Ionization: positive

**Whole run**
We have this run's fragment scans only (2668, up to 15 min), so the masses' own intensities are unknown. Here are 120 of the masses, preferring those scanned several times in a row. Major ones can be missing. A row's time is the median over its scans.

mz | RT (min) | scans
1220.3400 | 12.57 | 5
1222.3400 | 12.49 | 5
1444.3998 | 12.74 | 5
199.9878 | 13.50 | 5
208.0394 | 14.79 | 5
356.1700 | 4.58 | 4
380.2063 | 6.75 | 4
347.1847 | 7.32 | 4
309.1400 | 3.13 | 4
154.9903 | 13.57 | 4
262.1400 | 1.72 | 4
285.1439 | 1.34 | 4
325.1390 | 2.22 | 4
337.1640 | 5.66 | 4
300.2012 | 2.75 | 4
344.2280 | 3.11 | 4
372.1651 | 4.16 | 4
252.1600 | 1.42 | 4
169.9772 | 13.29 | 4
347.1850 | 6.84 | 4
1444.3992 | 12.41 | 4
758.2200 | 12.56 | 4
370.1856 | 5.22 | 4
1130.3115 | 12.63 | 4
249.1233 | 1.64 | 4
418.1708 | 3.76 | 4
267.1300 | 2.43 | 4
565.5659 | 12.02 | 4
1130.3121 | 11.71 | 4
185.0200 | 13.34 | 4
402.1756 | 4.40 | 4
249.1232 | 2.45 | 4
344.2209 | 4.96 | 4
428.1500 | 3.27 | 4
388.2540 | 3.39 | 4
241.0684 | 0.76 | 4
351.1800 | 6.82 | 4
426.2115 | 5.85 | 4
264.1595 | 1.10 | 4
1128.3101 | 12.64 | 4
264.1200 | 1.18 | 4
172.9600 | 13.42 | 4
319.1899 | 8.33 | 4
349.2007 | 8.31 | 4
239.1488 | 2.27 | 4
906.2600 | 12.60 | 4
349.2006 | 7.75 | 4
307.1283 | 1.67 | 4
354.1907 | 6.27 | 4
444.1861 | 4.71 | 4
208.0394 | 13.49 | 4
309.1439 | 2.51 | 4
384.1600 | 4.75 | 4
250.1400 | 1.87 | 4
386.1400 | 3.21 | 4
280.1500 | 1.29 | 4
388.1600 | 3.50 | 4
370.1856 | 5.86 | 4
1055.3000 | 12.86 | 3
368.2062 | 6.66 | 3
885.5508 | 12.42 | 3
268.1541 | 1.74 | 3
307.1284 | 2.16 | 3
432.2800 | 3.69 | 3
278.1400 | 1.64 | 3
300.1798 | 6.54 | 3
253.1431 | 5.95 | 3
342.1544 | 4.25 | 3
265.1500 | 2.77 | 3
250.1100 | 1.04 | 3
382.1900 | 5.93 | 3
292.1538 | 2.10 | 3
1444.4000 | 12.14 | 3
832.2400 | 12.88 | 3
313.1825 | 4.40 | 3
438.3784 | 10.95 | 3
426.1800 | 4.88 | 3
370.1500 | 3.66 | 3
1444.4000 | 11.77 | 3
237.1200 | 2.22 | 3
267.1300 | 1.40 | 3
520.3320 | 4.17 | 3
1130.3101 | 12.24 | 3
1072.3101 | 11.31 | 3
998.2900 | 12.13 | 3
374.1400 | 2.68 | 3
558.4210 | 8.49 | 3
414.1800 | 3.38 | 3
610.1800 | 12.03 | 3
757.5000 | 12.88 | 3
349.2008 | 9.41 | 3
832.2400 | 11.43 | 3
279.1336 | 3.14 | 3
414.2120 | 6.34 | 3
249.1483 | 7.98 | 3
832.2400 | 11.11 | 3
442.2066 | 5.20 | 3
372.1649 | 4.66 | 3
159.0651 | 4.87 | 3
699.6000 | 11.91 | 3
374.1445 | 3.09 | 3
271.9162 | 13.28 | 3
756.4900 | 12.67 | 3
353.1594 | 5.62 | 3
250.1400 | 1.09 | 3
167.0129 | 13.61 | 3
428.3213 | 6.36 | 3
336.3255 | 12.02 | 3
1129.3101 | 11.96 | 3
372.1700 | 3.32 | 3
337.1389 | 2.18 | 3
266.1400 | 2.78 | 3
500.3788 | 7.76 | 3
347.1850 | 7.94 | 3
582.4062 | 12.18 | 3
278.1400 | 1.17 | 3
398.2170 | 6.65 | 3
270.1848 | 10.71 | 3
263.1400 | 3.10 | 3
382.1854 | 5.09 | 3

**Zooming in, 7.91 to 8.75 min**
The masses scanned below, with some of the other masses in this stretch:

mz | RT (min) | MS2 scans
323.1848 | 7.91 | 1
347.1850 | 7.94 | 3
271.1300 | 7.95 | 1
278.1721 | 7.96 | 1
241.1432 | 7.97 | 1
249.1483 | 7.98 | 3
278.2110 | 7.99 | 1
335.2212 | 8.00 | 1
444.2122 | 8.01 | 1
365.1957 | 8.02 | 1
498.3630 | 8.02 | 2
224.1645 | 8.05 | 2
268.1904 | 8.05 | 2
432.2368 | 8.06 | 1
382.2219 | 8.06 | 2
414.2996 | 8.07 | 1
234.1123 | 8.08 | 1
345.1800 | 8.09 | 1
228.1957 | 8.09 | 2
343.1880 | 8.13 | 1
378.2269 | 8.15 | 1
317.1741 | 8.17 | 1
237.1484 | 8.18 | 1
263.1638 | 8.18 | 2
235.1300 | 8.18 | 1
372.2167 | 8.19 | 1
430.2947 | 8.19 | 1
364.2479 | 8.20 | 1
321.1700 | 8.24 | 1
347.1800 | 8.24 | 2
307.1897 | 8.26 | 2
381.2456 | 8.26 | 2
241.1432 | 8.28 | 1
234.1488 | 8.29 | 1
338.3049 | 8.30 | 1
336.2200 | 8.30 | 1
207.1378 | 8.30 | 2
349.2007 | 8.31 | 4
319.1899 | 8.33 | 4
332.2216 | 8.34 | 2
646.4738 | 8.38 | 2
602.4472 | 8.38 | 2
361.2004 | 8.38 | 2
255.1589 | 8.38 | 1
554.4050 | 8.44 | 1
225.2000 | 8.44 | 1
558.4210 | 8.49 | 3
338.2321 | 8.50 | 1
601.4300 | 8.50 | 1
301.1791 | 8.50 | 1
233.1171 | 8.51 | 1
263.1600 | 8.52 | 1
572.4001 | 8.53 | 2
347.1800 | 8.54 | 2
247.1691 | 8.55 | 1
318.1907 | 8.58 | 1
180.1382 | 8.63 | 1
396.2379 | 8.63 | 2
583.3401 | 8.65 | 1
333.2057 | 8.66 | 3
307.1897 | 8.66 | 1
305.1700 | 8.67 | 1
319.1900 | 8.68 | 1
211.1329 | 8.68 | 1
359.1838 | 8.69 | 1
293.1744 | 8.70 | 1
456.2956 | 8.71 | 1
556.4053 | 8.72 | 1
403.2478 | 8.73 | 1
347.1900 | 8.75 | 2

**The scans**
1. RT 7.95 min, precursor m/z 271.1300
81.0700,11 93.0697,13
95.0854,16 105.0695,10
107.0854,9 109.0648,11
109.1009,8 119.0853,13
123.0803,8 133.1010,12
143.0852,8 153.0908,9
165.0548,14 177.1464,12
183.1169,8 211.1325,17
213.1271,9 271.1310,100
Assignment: C15H20NaO3+; most likely C15H20O3 as [M+Na]+. No structure assigned. Estimated probability 0.92.
Annotated peaks: 81.0700 C6H9+ (C9H11NaO3 lost) | 93.0697 C7H9+ (C8H11NaO3 lost) | 95.0854 C7H11+ (C8H9NaO3 lost) | 105.0695 C8H9+ (C7H11NaO3 lost) | 107.0854 C8H11+ (C7H9NaO3 lost) | 109.0648 C7H9O+ (C8H11NaO2 lost) | 109.1009 C8H13+ (C7H7NaO3 lost) | 119.0853 C9H11+ (C6H9NaO3 lost) | 123.0803 C8H11O+ (C7H9NaO2 lost) | 133.1010 C10H13+ (C5H7NaO3 lost) | 143.0852 C11H11+ (C4H9NaO3 lost) | 153.0908 C9H13O2+ (C6H7NaO lost) | 165.0548 C9H9O3+ (C6H11Na lost) | 183.1169 C14H15+ | 211.1325 C12H19O3+ (C3HNa lost) | 213.1271 C15H17O+ | 271.1310 C15H20NaO3+ precursor

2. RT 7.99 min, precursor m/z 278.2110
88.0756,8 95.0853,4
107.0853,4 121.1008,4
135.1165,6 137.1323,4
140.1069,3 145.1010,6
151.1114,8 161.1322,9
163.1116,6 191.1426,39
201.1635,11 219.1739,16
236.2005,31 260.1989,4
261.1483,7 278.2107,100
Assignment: Tentative composition C17H28NO2+. Estimated probability 0.79.
Annotated peaks: 88.0756 C4H10NO+ (C13H18O lost) | 95.0853 C7H11+ (C10H17NO2 lost) | 107.0853 C8H11+ (C9H17NO2 lost) | 121.1008 C9H13+ (C8H15NO2 lost) | 135.1165 C10H15+ (C7H13NO2 lost) | 137.1323 C10H17+ (C7H11NO2 lost) | 140.1069 C8H14NO+ (C9H14O lost) | 151.1114 C10H15O+ (C7H13NO lost) | 161.1322 C12H17+ (C5H11NO2 lost) | 163.1116 C11H15O+ (C6H13NO lost) | 191.1426 C13H19O+ (C4H9NO lost) | 201.1635 C15H21+ (C2H7NO2 lost) | 219.1739 C15H23O+ (C2H5NO lost) | 236.2005 C15H26NO+ (C2H2O lost) | 278.2107 C17H28NO2+ precursor

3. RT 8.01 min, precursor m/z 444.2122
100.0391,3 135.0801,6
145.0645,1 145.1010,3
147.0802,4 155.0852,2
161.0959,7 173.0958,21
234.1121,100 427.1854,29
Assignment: Composition C23H30N3O6+; not identified further. Estimated probability 1.00. Likely class: Benzene and substituted derivatives.
Annotated peaks: 135.0801 C9H11O+ | 161.0959 C11H13O+ | 173.0958 C12H13O+ | 234.1121 C13H16NO3+ | 427.1854 C23H27N2O6+ (NH3 lost)

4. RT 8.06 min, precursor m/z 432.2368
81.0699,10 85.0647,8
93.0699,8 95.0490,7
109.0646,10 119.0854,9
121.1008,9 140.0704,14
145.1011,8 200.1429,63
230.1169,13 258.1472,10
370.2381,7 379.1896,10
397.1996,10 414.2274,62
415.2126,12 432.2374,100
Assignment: Composition C24H34NO6+; not identified further. Estimated probability 0.91.
Annotated peaks: 81.0699 C6H9+ | 85.0647 C5H9O+ | 93.0699 C7H9+ | 95.0490 C6H7O+ | 109.0646 C7H9O+ | 119.0854 C9H11+ | 121.1008 C9H13+ | 140.0704 C7H10NO2+ | 200.1429 C14H18N+ | 230.1169 C14H16NO2+ | 370.2381 C23H32NO3+ (CH2O3 lost) | 379.1896 C24H27O4+ (2 H2O + NH3 lost) | 397.1996 C24H29O5+ (H2O + NH3 lost) | 414.2274 C24H32NO5+ (H2O lost) | 432.2374 C24H34NO6+ precursor

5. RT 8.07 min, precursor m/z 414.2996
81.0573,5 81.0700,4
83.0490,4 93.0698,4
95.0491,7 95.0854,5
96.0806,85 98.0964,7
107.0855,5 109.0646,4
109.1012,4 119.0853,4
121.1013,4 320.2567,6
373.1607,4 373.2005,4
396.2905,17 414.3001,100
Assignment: Composition C26H40NO3+; not identified further. Estimated probability 0.99.
Annotated peaks: 81.0700 C6H9+ | 83.0490 C5H7O+ | 93.0698 C7H9+ | 95.0491 C6H7O+ | 95.0854 C7H11+ | 96.0806 C6H10N+ | 98.0964 C6H12N+ | 107.0855 C8H11+ | 109.0646 C7H9O+ | 109.1012 C8H13+ | 119.0853 C9H11+ | 121.1013 C9H13+ | 414.3001 C26H40NO3+ precursor

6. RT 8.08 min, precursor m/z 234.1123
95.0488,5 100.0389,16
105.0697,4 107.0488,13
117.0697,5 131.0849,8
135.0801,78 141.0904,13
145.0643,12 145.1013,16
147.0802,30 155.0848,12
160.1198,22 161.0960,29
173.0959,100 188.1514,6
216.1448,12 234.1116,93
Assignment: Composition C13H16NO3+; not identified further. Estimated probability 1.00. Likely class: Phenol ethers.
Annotated peaks: 95.0488 C6H7O+ (C7H9NO2 lost) | 100.0389 C4H6NO2+ (C9H10O lost) | 105.0697 C8H9+ (C5H7NO3 lost) | 107.0488 C7H7O+ (C6H9NO2 lost) | 117.0697 C9H9+ (C4H7NO3 lost) | 131.0849 C10H11+ (C3H5NO3 lost) | 135.0801 C9H11O+ (C4H5NO2 lost) | 141.0904 C8H13O2+ (C5H3NO lost) | 145.0643 C10H9O+ (C3H7NO2 lost) | 147.0802 C10H11O+ (C3H5NO2 lost) | 155.0848 C12H11+ (CH5NO3 lost) | 161.0960 C11H13O+ (C2H3NO2 lost) | 173.0959 C12H13O+ (CH3NO2 lost) | 234.1116 C13H16NO3+ precursor

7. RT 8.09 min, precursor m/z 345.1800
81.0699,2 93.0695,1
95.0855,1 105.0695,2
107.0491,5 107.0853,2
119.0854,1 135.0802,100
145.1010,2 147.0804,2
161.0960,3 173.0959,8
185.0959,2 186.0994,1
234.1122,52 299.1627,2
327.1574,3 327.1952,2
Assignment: Composition C19H25N2O4+; not identified further. Estimated probability 0.97.
Annotated peaks: 107.0491 C7H7O+ | 135.0802 C9H11O+ | 173.0959 C12H13O+ (C7H12N2O3 lost) | 234.1122 C13H16NO3+ (C6H9NO lost)

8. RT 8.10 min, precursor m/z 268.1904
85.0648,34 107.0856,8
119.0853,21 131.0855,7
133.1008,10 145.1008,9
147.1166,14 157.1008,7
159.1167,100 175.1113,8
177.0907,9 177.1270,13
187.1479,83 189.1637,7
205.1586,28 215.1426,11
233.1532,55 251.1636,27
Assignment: C15H26NO3+; most likely C15H22O3 as [M+NH4]+. No structure assigned. Estimated probability 0.98.
Annotated peaks: 85.0648 C5H9O+ (C10H17NO2 lost) | 107.0856 C8H11+ (C7H15NO3 lost) | 119.0853 C9H11+ (C6H15NO3 lost) | 131.0855 C10H11+ | 133.1008 C10H13+ (C5H13NO3 lost) | 147.1166 C11H15+ (C4H11NO3 lost) | 157.1008 C12H13+ | 159.1167 C12H15+ | 175.1113 C12H15O+ | 177.1270 C12H17O+ (C3H9NO2 lost) | 187.1479 C14H19+ | 189.1637 C14H21+ (CH5NO3 lost) | 205.1586 C14H21O+ (CH5NO2 lost) | 215.1426 C15H19O+ (2 H2O + NH3 lost) | 233.1532 C15H21O2+ (H2O + NH3 lost) | 251.1636 C15H23O3+ (NH3 lost)

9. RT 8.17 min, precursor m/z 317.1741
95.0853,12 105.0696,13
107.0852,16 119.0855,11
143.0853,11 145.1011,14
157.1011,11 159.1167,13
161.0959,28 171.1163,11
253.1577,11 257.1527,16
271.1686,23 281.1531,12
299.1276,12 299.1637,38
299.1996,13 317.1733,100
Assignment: Composition C19H25O4+; not identified further. Estimated probability 1.00.
Annotated peaks: 95.0853 C7H11+ | 105.0696 C8H9+ | 107.0852 C8H11+ | 119.0855 C9H11+ (C10H14O4 lost) | 143.0853 C11H11+ (C8H14O4 lost) | 157.1011 C12H13+ (C7H12O4 lost) | 159.1167 C12H15+ (C7H10O4 lost) | 161.0959 C11H13O+ (C8H12O3 lost) | 171.1163 C13H15+ (C6H10O4 lost) | 253.1577 C18H21O+ (CH2O2 + H2O lost) | 257.1527 C17H21O2+ (C2H4O2 lost) | 271.1686 C18H23O2+ (CH2O2 lost) | 281.1531 C19H21O2+ (2 H2O lost) | 299.1637 C19H23O3+ (H2O lost) | 317.1733 C19H25O4+ precursor

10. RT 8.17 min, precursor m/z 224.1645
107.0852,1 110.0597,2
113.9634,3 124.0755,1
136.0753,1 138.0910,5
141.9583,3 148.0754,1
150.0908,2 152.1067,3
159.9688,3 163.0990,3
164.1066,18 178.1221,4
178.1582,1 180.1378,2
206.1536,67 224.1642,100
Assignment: C13H22NO2+; most likely C13H21NO2 as [M+H]+. No structure assigned. Estimated probability 0.86.
Annotated peaks: 138.0910 C8H12NO+ (C5H10O lost) | 152.1067 C9H14NO+ (C4H8O lost) | 164.1066 C10H14NO+ (C3H8O lost) | 178.1221 C11H16NO+ (C2H6O lost) | 206.1536 C13H20NO+ (H2O lost) | 224.1642 C13H22NO2+ precursor

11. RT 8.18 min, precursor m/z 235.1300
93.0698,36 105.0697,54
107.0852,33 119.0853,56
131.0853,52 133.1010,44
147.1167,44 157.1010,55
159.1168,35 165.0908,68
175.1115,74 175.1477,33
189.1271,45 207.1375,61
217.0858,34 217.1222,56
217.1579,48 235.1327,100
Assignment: By mass alone: 107.0852 C8H11+, 93.0698 C7H9+. No confident formula. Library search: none.

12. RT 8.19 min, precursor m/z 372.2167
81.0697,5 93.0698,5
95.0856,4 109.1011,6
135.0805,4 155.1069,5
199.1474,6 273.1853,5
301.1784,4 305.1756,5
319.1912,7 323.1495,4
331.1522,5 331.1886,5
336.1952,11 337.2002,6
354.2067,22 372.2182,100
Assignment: Composition C22H30NO4+; not identified further. Estimated probability 1.00.
Annotated peaks: 81.0697 C6H9+ | 93.0698 C7H9+ | 95.0856 C7H11+ | 109.1011 C8H13+ | 135.0805 C9H11O+ | 155.1069 C9H15O2+ | 199.1474 C15H19+ (C7H11NO4 lost) | 273.1853 C18H25O2+ (C4H5NO2 lost) | 301.1784 C19H25O3+ (C3H5NO lost) | 336.1952 C22H26NO2+ (2 H2O lost) | 354.2067 C22H28NO3+ (H2O lost) | 372.2182 C22H30NO4+ precursor

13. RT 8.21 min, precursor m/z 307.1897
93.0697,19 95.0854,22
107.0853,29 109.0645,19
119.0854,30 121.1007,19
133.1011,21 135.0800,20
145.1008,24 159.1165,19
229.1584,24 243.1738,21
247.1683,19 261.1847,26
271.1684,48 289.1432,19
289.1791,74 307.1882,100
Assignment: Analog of parthenolide (C=C1C(=O)OC2C1CCC(C)=CCCC1(C)OC21); mass difference +58.0419, +C3H6O. Ion C18H27O4+, neutral C18H26O4. Treat the relationship as a lead only.
Annotated peaks: 93.0697 C7H9+ | 95.0854 C7H11+ | 107.0853 C8H11+ | 109.0645 C7H9O+ (C11H18O3 lost) | 119.0854 C9H11+ (C9H16O4 lost) | 121.1007 C9H13+ (C9H14O4 lost) | 133.1011 C10H13+ (C8H14O4 lost) | 159.1165 C12H15+ (C6H12O4 lost) | 229.1584 C16H21O+ (C2H6O3 lost) | 243.1738 C17H23O+ (CH2O2 + H2O lost) | 247.1683 C16H23O2+ (C2H4O2 lost) | 261.1847 C17H25O2+ (CH2O2 lost) | 271.1684 C18H23O2+ (2 H2O lost) | 289.1791 C18H25O3+ (H2O lost) | 307.1882 C18H27O4+ precursor

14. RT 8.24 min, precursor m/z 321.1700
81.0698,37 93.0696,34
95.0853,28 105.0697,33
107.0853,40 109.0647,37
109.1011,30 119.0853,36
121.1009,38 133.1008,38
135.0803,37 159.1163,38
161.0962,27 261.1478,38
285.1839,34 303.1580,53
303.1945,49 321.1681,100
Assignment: C18H25O5+; most likely C18H24O5 as [M+H]+. No structure assigned. Estimated probability 0.83.
Annotated peaks: 81.0698 C6H9+ | 93.0696 C7H9+ | 95.0853 C7H11+ | 105.0697 C8H9+ | 107.0853 C8H11+ | 109.0647 C7H9O+ | 109.1011 C8H13+ | 119.0853 C9H11+ | 121.1009 C9H13+ | 133.1008 C10H13+ (C8H12O5 lost) | 135.0803 C9H11O+ (C9H14O4 lost) | 159.1163 C12H15+ (C6H10O5 lost) | 161.0962 C11H13O+ (C7H12O4 lost) | 261.1478 C16H21O3+ (C2H4O2 lost) | 303.1580 C18H23O4+ (H2O lost) | 321.1681 C18H25O5+ precursor

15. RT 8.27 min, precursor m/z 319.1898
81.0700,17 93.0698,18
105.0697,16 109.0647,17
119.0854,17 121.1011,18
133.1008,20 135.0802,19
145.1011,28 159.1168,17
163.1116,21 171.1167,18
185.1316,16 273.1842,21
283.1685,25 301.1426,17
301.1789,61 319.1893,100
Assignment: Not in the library, but it fragments like parthenolide (C=C1C(=O)OC2C1CCC(C)=CCCC1(C)OC21) offset by +70.0419 = +C4H6O. Formula C19H26O4, [M+H]+. The link is tentative.
Annotated peaks: 81.0700 C6H9+ | 93.0698 C7H9+ | 105.0697 C8H9+ | 109.0647 C7H9O+ | 119.0854 C9H11+ | 121.1011 C9H13+ (C10H14O4 lost) | 133.1008 C10H13+ (C9H14O4 lost) | 159.1168 C12H15+ (C7H12O4 lost) | 163.1116 C11H15O+ (C8H12O3 lost) | 171.1167 C13H15+ (C6H12O4 lost) | 185.1316 C14H17+ (C5H10O4 lost) | 273.1842 C18H25O2+ (CH2O2 lost) | 283.1685 C19H23O2+ (2 H2O lost) | 301.1789 C19H25O3+ (H2O lost) | 319.1893 C19H27O4+ precursor

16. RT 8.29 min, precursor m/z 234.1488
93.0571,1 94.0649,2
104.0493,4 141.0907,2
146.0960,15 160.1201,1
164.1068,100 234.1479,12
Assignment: Composition C14H20NO2+; not identified further. Estimated probability 0.99.
Annotated peaks: 104.0493 C7H6N+ (C7H14O2 lost) | 146.0960 C10H12N+ (C4H8O2 lost) | 164.1068 C10H14NO+ (C4H6O lost) | 234.1479 C14H20NO2+ precursor

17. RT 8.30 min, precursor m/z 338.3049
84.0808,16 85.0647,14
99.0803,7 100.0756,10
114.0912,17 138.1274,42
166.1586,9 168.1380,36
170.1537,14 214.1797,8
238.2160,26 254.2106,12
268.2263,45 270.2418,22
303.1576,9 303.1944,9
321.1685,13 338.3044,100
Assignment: Composition C21H40NO2+; not identified further. Estimated probability 0.98.
Annotated peaks: 84.0808 C5H10N+ | 85.0647 C5H9O+ | 99.0803 C6H11O+ | 100.0756 C5H10NO+ | 114.0912 C6H12NO+ | 138.1274 C9H16N+ | 166.1586 C11H20N+ (C10H20O2 lost) | 168.1380 C10H18NO+ (C11H22O lost) | 170.1537 C10H20NO+ (C11H20O lost) | 214.1797 C12H24NO2+ (C9H16 lost) | 238.2160 C15H28NO+ (C6H12O lost) | 254.2106 C15H28NO2+ (C6H12 lost) | 268.2263 C16H30NO2+ (C5H10 lost) | 270.2418 C16H32NO2+ (C5H8 lost) | 338.3044 C21H40NO2+ precursor

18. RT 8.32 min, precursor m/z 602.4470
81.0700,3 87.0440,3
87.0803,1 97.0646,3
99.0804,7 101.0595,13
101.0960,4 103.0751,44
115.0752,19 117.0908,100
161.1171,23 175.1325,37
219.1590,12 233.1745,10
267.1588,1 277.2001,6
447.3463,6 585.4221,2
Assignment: C29H64NO11+; most likely C29H60O11 as [M+NH4]+. No structure assigned. Estimated probability 0.98.
Annotated peaks: 99.0804 C6H11O+ | 101.0595 C5H9O2+ | 101.0960 C6H13O+ | 103.0751 C5H11O2+ | 115.0752 C6H11O2+ | 117.0908 C6H13O2+ | 161.1171 C8H17O3+ | 175.1325 C9H19O3+ | 219.1590 C11H23O4+ | 233.1745 C12H25O4+ | 277.2001 C14H29O5+

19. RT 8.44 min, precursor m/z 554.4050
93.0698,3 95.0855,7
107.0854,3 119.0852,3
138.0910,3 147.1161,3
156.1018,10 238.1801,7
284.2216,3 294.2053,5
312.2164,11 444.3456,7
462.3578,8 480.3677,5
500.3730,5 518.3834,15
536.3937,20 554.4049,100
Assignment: C31H56NO7+; most likely C31H55NO7 as [M+H]+. No structure assigned. Estimated probability 0.89.
Annotated peaks: 93.0698 C7H9+ | 95.0855 C7H11+ | 107.0854 C8H11+ | 119.0852 C9H11+ | 138.0910 C8H12NO+ | 147.1161 C11H15+ | 156.1018 C8H14NO2+ | 238.1801 C14H24NO2+ | 284.2216 C16H30NO3+ | 294.2053 C17H28NO3+ | 312.2164 C17H30NO4+ | 444.3456 C28H46NO3+ | 462.3578 C28H48NO4+ (C3H8O3 lost) | 480.3677 C28H50NO5+ (C3H6O2 lost) | 500.3730 C31H50NO4+ (3 H2O lost) | 518.3834 C31H52NO5+ (2 H2O lost) | 536.3937 C31H54NO6+ (H2O lost) | 554.4049 C31H56NO7+ precursor

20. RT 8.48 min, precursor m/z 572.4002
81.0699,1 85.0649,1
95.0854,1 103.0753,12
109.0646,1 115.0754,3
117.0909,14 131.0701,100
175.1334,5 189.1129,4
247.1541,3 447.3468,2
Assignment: C27H58NO11+; most likely C27H54O11 as [M+NH4]+. No structure assigned. Estimated probability 0.99. Likely class: Organooxygen compounds.
Ranked candidates for C27H54O11 [M+NH4]+: CC(O)COC(C)COC(C)COC(C)COC(C)COC(C)COC(C)COC(C)COC(C)C(=O)O (in silico) (21%) | CC(O)COC(C)COC(C)COC(C)C(=O)OC(C)COC(C)COC(C)COC(C)COC(C)CO (6%) | CC(O)COC(C)COC(C)COC(C)COC(C)COC(C)COC(C)COC(C)COCCC(=O)O (4%) | none of these (69%)
Annotated peaks: 103.0753 C5H11O2+ | 117.0909 C6H13O2+ | 131.0701 C6H11O3+ | 175.1334 C9H19O3+

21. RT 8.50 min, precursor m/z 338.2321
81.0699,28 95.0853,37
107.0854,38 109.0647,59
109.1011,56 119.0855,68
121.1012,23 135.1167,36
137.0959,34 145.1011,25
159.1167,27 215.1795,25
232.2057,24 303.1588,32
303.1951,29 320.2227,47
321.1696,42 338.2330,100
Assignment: Composition C19H32NO4+; not identified further. Estimated probability 0.99.
Annotated peaks: 81.0699 C6H9+ | 95.0853 C7H11+ | 107.0854 C8H11+ | 109.0647 C7H9O+ | 109.1011 C8H13+ | 119.0855 C9H11+ | 121.1012 C9H13+ | 135.1167 C10H15+ | 137.0959 C9H13O+ | 159.1167 C12H15+ (C7H17NO4 lost) | 215.1795 C16H23+ (C3H9NO4 lost) | 232.2057 C16H26N+ (C3H6O4 lost) | 303.1951 C19H27O3+ (H2O + NH3 lost) | 338.2330 C19H32NO4+ precursor

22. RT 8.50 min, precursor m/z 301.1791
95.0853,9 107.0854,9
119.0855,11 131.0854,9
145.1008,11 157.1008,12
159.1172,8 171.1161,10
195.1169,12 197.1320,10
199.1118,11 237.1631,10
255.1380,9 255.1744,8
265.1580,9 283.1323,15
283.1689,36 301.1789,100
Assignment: Composition C19H25O3+; not identified further. Estimated probability 1.00.
Annotated peaks: 95.0853 C7H11+ | 107.0854 C8H11+ (C11H14O3 lost) | 119.0855 C9H11+ (C10H14O3 lost) | 131.0854 C10H11+ (C9H14O3 lost) | 157.1008 C12H13+ (C7H12O3 lost) | 159.1172 C12H15+ (C7H10O3 lost) | 171.1161 C13H15+ (C6H10O3 lost) | 195.1169 C15H15+ (C4H10O3 lost) | 197.1320 C15H17+ (C4H8O3 lost) | 199.1118 C14H15O+ (C5H10O2 lost) | 237.1631 C18H21+ (CH2O2 + H2O lost) | 255.1380 C17H19O2+ (C2H6O lost) | 255.1744 C18H23O+ (CH2O2 lost) | 265.1580 C19H21O+ (2 H2O lost) | 283.1689 C19H23O2+ (H2O lost) | 301.1789 C19H25O3+ precursor

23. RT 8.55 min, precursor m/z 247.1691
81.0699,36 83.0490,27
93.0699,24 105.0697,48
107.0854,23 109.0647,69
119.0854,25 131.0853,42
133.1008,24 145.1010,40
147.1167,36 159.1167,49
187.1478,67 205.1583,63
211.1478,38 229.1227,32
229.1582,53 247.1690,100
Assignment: Composition C16H23O2+; not identified further. Estimated probability 1.00.
Annotated peaks: 81.0699 C6H9+ (C10H14O2 lost) | 83.0490 C5H7O+ (C11H16O lost) | 93.0699 C7H9+ (C9H14O2 lost) | 105.0697 C8H9+ (C8H14O2 lost) | 107.0854 C8H11+ (C8H12O2 lost) | 109.0647 C7H9O+ (C9H14O lost) | 119.0854 C9H11+ (C7H12O2 lost) | 131.0853 C10H11+ (C6H12O2 lost) | 133.1008 C10H13+ (C6H10O2 lost) | 147.1167 C11H15+ (C5H8O2 lost) | 159.1167 C12H15+ (C4H8O2 lost) | 187.1478 C14H19+ (C2H4O2 lost) | 205.1583 C14H21O+ (C2H2O lost) | 211.1478 C16H19+ (2 H2O lost) | 229.1582 C16H21O+ (H2O lost) | 247.1690 C16H23O2+ precursor

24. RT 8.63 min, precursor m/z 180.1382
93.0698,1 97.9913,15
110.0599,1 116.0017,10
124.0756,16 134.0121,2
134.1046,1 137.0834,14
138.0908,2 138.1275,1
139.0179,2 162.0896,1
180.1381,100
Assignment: Composition C11H18NO+; not identified further. Estimated probability 1.00.
Annotated peaks: 93.0698 C7H9+ (C4H9NO lost) | 124.0756 C7H10NO+ (C4H8 lost) | 137.0834 C8H11NO+• | 138.0908 C8H12NO+ (C3H6 lost) | 180.1381 C11H18NO+ precursor

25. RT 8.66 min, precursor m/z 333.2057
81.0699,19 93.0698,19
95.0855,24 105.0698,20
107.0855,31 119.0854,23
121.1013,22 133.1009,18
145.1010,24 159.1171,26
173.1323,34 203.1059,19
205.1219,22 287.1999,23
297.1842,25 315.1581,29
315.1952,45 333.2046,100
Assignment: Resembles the [M+H-H2O]+ spectrum of 12,15-dihydroxy-7-methyl-8-oxabicyclo[11.3.0]hexadeca-2,10-dien-9-one (CC1CCCC=CC2CC(O)CC2C(O)C=CC(=O)O1, m/z 263.1642); the precursor differs by +C4H6O. That gives C20H29O4+. The scaffold is a hypothesis.
Annotated peaks: 81.0699 C6H9+ | 93.0698 C7H9+ | 95.0855 C7H11+ | 105.0698 C8H9+ | 107.0855 C8H11+ | 119.0854 C9H11+ | 121.1013 C9H13+ | 133.1009 C10H13+ | 159.1171 C12H15+ (C8H14O4 lost) | 173.1323 C13H17+ (C7H12O4 lost) | 203.1059 C13H15O2+ (C7H14O2 lost) | 205.1219 C13H17O2+ (C7H12O2 lost) | 287.1999 C19H27O2+ (CH2O2 lost) | 297.1842 C20H25O2+ (2 H2O lost) | 315.1952 C20H27O3+ (H2O lost) | 333.2046 C20H29O4+ precursor

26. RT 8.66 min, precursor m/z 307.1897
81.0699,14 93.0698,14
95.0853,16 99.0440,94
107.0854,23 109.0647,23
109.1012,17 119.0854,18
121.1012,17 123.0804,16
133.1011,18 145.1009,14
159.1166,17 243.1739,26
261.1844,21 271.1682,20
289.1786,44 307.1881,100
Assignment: Level 3: related to the [M+H-H2O]+ ion of artemisinin, CC1CCC2C(C)C(=O)OC3OC4(C)CCC1C32OO4, with +C3H6 (+42.0470 Da). That gives C18H27O4+. Treat the relationship as a lead only.
Annotated peaks: 81.0699 C6H9+ | 93.0698 C7H9+ | 95.0853 C7H11+ | 107.0854 C8H11+ | 109.0647 C7H9O+ (C11H18O3 lost) | 109.1012 C8H13+ (C10H14O4 lost) | 119.0854 C9H11+ (C9H16O4 lost) | 121.1012 C9H13+ (C9H14O4 lost) | 123.0804 C8H11O+ (C10H16O3 lost) | 133.1011 C10H13+ (C8H14O4 lost) | 159.1166 C12H15+ (C6H12O4 lost) | 243.1739 C17H23O+ (CH2O2 + H2O lost) | 261.1844 C17H25O2+ (CH2O2 lost) | 271.1682 C18H23O2+ (2 H2O lost) | 289.1786 C18H25O3+ (H2O lost) | 307.1881 C18H27O4+ precursor

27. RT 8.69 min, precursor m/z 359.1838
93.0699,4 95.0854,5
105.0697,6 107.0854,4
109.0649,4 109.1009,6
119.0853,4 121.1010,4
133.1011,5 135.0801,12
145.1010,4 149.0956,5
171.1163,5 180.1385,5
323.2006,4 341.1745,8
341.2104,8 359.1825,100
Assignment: By mass alone: 171.1163 C13H15+, 149.0956 C10H13O+, 135.0801 C9H11O+, 133.1011 C10H13+, 121.1010 C9H13+, 119.0853 C9H11+, 109.1009 C8H13+, 109.0649 C7H9O+, 107.0854 C8H11+, 105.0697 C8H9+, 95.0854 C7H11+, 93.0699 C7H9+. No confident formula. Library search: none.

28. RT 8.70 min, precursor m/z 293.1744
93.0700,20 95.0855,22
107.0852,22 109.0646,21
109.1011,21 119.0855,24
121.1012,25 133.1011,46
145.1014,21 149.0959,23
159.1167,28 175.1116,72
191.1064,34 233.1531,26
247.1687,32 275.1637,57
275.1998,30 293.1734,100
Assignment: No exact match. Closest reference: Dihydroartemisinin, CC1CCC2C(C)C(O)OC3OC4(C)CCC1C32OO4 ([M+H-H2O]+ 267.1591), shifted by +26.0157 (+C2H2). That gives C17H25O4+. Treat the relationship as a lead only.
Annotated peaks: 93.0700 C7H9+ | 95.0855 C7H11+ (C10H14O4 lost) | 107.0852 C8H11+ (C9H14O4 lost) | 109.0646 C7H9O+ (C10H16O3 lost) | 119.0855 C9H11+ (C8H14O4 lost) | 121.1012 C9H13+ (C8H12O4 lost) | 133.1011 C10H13+ (C7H12O4 lost) | 149.0959 C10H13O+ (C7H12O3 lost) | 159.1167 C12H15+ (C5H10O4 lost) | 175.1116 C12H15O+ (C5H10O3 lost) | 191.1064 C12H15O2+ (C5H10O2 lost) | 233.1531 C15H21O2+ (C2H4O2 lost) | 247.1687 C16H23O2+ (CH2O2 lost) | 275.1637 C17H23O3+ (H2O lost) | 293.1734 C17H25O4+ precursor

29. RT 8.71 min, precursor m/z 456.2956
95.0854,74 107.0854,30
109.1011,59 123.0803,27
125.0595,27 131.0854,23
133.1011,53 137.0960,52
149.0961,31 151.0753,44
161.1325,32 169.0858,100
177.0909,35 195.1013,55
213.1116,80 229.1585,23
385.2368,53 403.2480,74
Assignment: C24H42NO7+; most likely C24H38O7 as [M+NH4]+. No structure assigned. Estimated probability 0.98.
Annotated peaks: 95.0854 C7H11+ | 107.0854 C8H11+ | 109.1011 C8H13+ | 123.0803 C8H11O+ | 125.0595 C7H9O2+ | 131.0854 C10H11+ | 133.1011 C10H13+ | 137.0960 C9H13O+ | 149.0961 C10H13O+ | 151.0753 C9H11O2+ | 161.1325 C12H17+ | 169.0858 C9H13O3+ | 177.0909 C11H13O2+ | 195.1013 C11H15O3+ | 213.1116 C11H17O4+ | 229.1585 C16H21O+ | 385.2368 C24H33O4+ | 403.2480 C24H35O5+ (2 H2O + NH3 lost)

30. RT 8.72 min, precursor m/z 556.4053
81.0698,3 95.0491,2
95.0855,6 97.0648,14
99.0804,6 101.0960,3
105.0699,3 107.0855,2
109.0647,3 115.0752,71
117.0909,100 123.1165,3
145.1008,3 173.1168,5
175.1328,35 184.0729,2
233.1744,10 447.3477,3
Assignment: C27H58NO10+; most likely C27H54O10 as [M+NH4]+. No structure assigned. Estimated probability 0.94.
Annotated peaks: 95.0855 C7H11+ | 97.0648 C6H9O+ | 99.0804 C6H11O+ | 115.0752 C6H11O2+ | 117.0909 C6H13O2+ | 173.1168 C9H17O3+ | 175.1328 C9H19O3+ | 233.1744 C12H25O4+

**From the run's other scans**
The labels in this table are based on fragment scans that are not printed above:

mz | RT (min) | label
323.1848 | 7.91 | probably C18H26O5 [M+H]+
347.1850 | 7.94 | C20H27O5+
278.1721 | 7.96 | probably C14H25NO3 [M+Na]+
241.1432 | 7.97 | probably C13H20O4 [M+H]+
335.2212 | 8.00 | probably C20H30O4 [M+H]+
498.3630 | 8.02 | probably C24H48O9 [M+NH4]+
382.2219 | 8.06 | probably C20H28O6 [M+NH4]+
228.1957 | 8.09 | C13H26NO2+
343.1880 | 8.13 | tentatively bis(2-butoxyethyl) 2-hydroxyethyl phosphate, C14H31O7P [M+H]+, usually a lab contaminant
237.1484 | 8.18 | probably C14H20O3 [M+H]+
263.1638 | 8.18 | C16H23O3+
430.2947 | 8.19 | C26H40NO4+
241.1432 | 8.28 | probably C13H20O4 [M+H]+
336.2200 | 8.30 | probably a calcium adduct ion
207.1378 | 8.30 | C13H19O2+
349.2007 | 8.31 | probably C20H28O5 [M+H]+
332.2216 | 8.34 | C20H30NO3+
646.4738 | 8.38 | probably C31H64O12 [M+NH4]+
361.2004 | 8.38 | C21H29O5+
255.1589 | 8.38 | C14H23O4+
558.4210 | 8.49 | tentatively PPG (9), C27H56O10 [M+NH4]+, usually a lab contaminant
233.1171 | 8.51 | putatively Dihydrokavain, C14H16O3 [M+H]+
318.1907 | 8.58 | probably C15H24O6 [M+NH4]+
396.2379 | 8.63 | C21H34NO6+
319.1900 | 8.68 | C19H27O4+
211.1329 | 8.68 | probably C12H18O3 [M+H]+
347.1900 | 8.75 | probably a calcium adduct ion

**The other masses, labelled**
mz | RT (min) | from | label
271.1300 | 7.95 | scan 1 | probably C15H20O3 [M+Na]+
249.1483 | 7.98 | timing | probably [M+H]+ of the molecule that gives 271.1300 (C15H20O3)
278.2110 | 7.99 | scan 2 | tentatively C17H28NO2+
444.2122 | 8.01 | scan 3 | C23H30N3O6+
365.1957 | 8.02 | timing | probably [M+H]+ of the molecule that gives 382.2219 (C20H28O6)
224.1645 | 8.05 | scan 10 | probably C13H21NO2 [M+H]+
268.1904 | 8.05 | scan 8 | probably C15H22O3 [M+NH4]+
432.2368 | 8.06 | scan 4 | C24H34NO6+
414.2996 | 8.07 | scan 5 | C26H40NO3+
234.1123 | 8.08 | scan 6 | C13H16NO3+
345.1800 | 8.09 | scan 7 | C19H25N2O4+
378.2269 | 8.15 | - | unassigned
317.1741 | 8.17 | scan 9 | C19H25O4+
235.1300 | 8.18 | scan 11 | unassigned
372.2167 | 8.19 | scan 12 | C22H30NO4+
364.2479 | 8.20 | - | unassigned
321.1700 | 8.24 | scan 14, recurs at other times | probably C18H24O5 [M+H]+ (perhaps background, or a peak's tail)
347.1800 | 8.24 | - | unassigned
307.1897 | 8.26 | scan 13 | C18H27O4+
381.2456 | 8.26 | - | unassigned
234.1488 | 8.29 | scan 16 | C14H20NO2+
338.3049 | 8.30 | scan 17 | C21H40NO2+
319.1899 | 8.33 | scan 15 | probably C19H26O4 [M+H]+
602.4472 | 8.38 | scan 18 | probably C29H60O11 [M+NH4]+
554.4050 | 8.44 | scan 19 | probably C31H55NO7 [M+H]+
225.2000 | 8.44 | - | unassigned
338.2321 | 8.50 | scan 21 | C19H32NO4+
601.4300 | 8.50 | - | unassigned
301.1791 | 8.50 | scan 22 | C19H25O3+
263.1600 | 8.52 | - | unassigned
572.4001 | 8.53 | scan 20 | probably C27H54O11 [M+NH4]+
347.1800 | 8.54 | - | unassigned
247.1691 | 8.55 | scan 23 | C16H23O2+
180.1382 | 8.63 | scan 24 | C11H18NO+
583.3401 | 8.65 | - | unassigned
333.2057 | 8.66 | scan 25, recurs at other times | C20H29O4+ (perhaps background, or a peak's tail)
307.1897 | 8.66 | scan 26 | C18H27O4+
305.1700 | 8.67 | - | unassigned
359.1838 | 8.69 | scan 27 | unassigned
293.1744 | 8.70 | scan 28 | C17H25O4+
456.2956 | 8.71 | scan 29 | probably C24H38O7 [M+NH4]+
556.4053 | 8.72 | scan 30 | probably C27H54O10 [M+NH4]+
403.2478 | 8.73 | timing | probably [M+H-2H2O]+ of the molecule that gives 456.2956 (C24H38O7)

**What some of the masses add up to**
- At 7.95 min, 2 masses probably come from one molecule, C15H20O3: 271.1300 [M+Na]+ and 249.1483 [M+H]+.
- At 8.06 min, 2 masses probably come from one molecule, C20H28O6: 382.2219 [M+NH4]+ and 365.1957 [M+H]+.
- At 8.71 min, 2 masses probably come from one molecule, C24H38O7: 456.2956 [M+NH4]+ and 403.2478 [M+H-2H2O]+.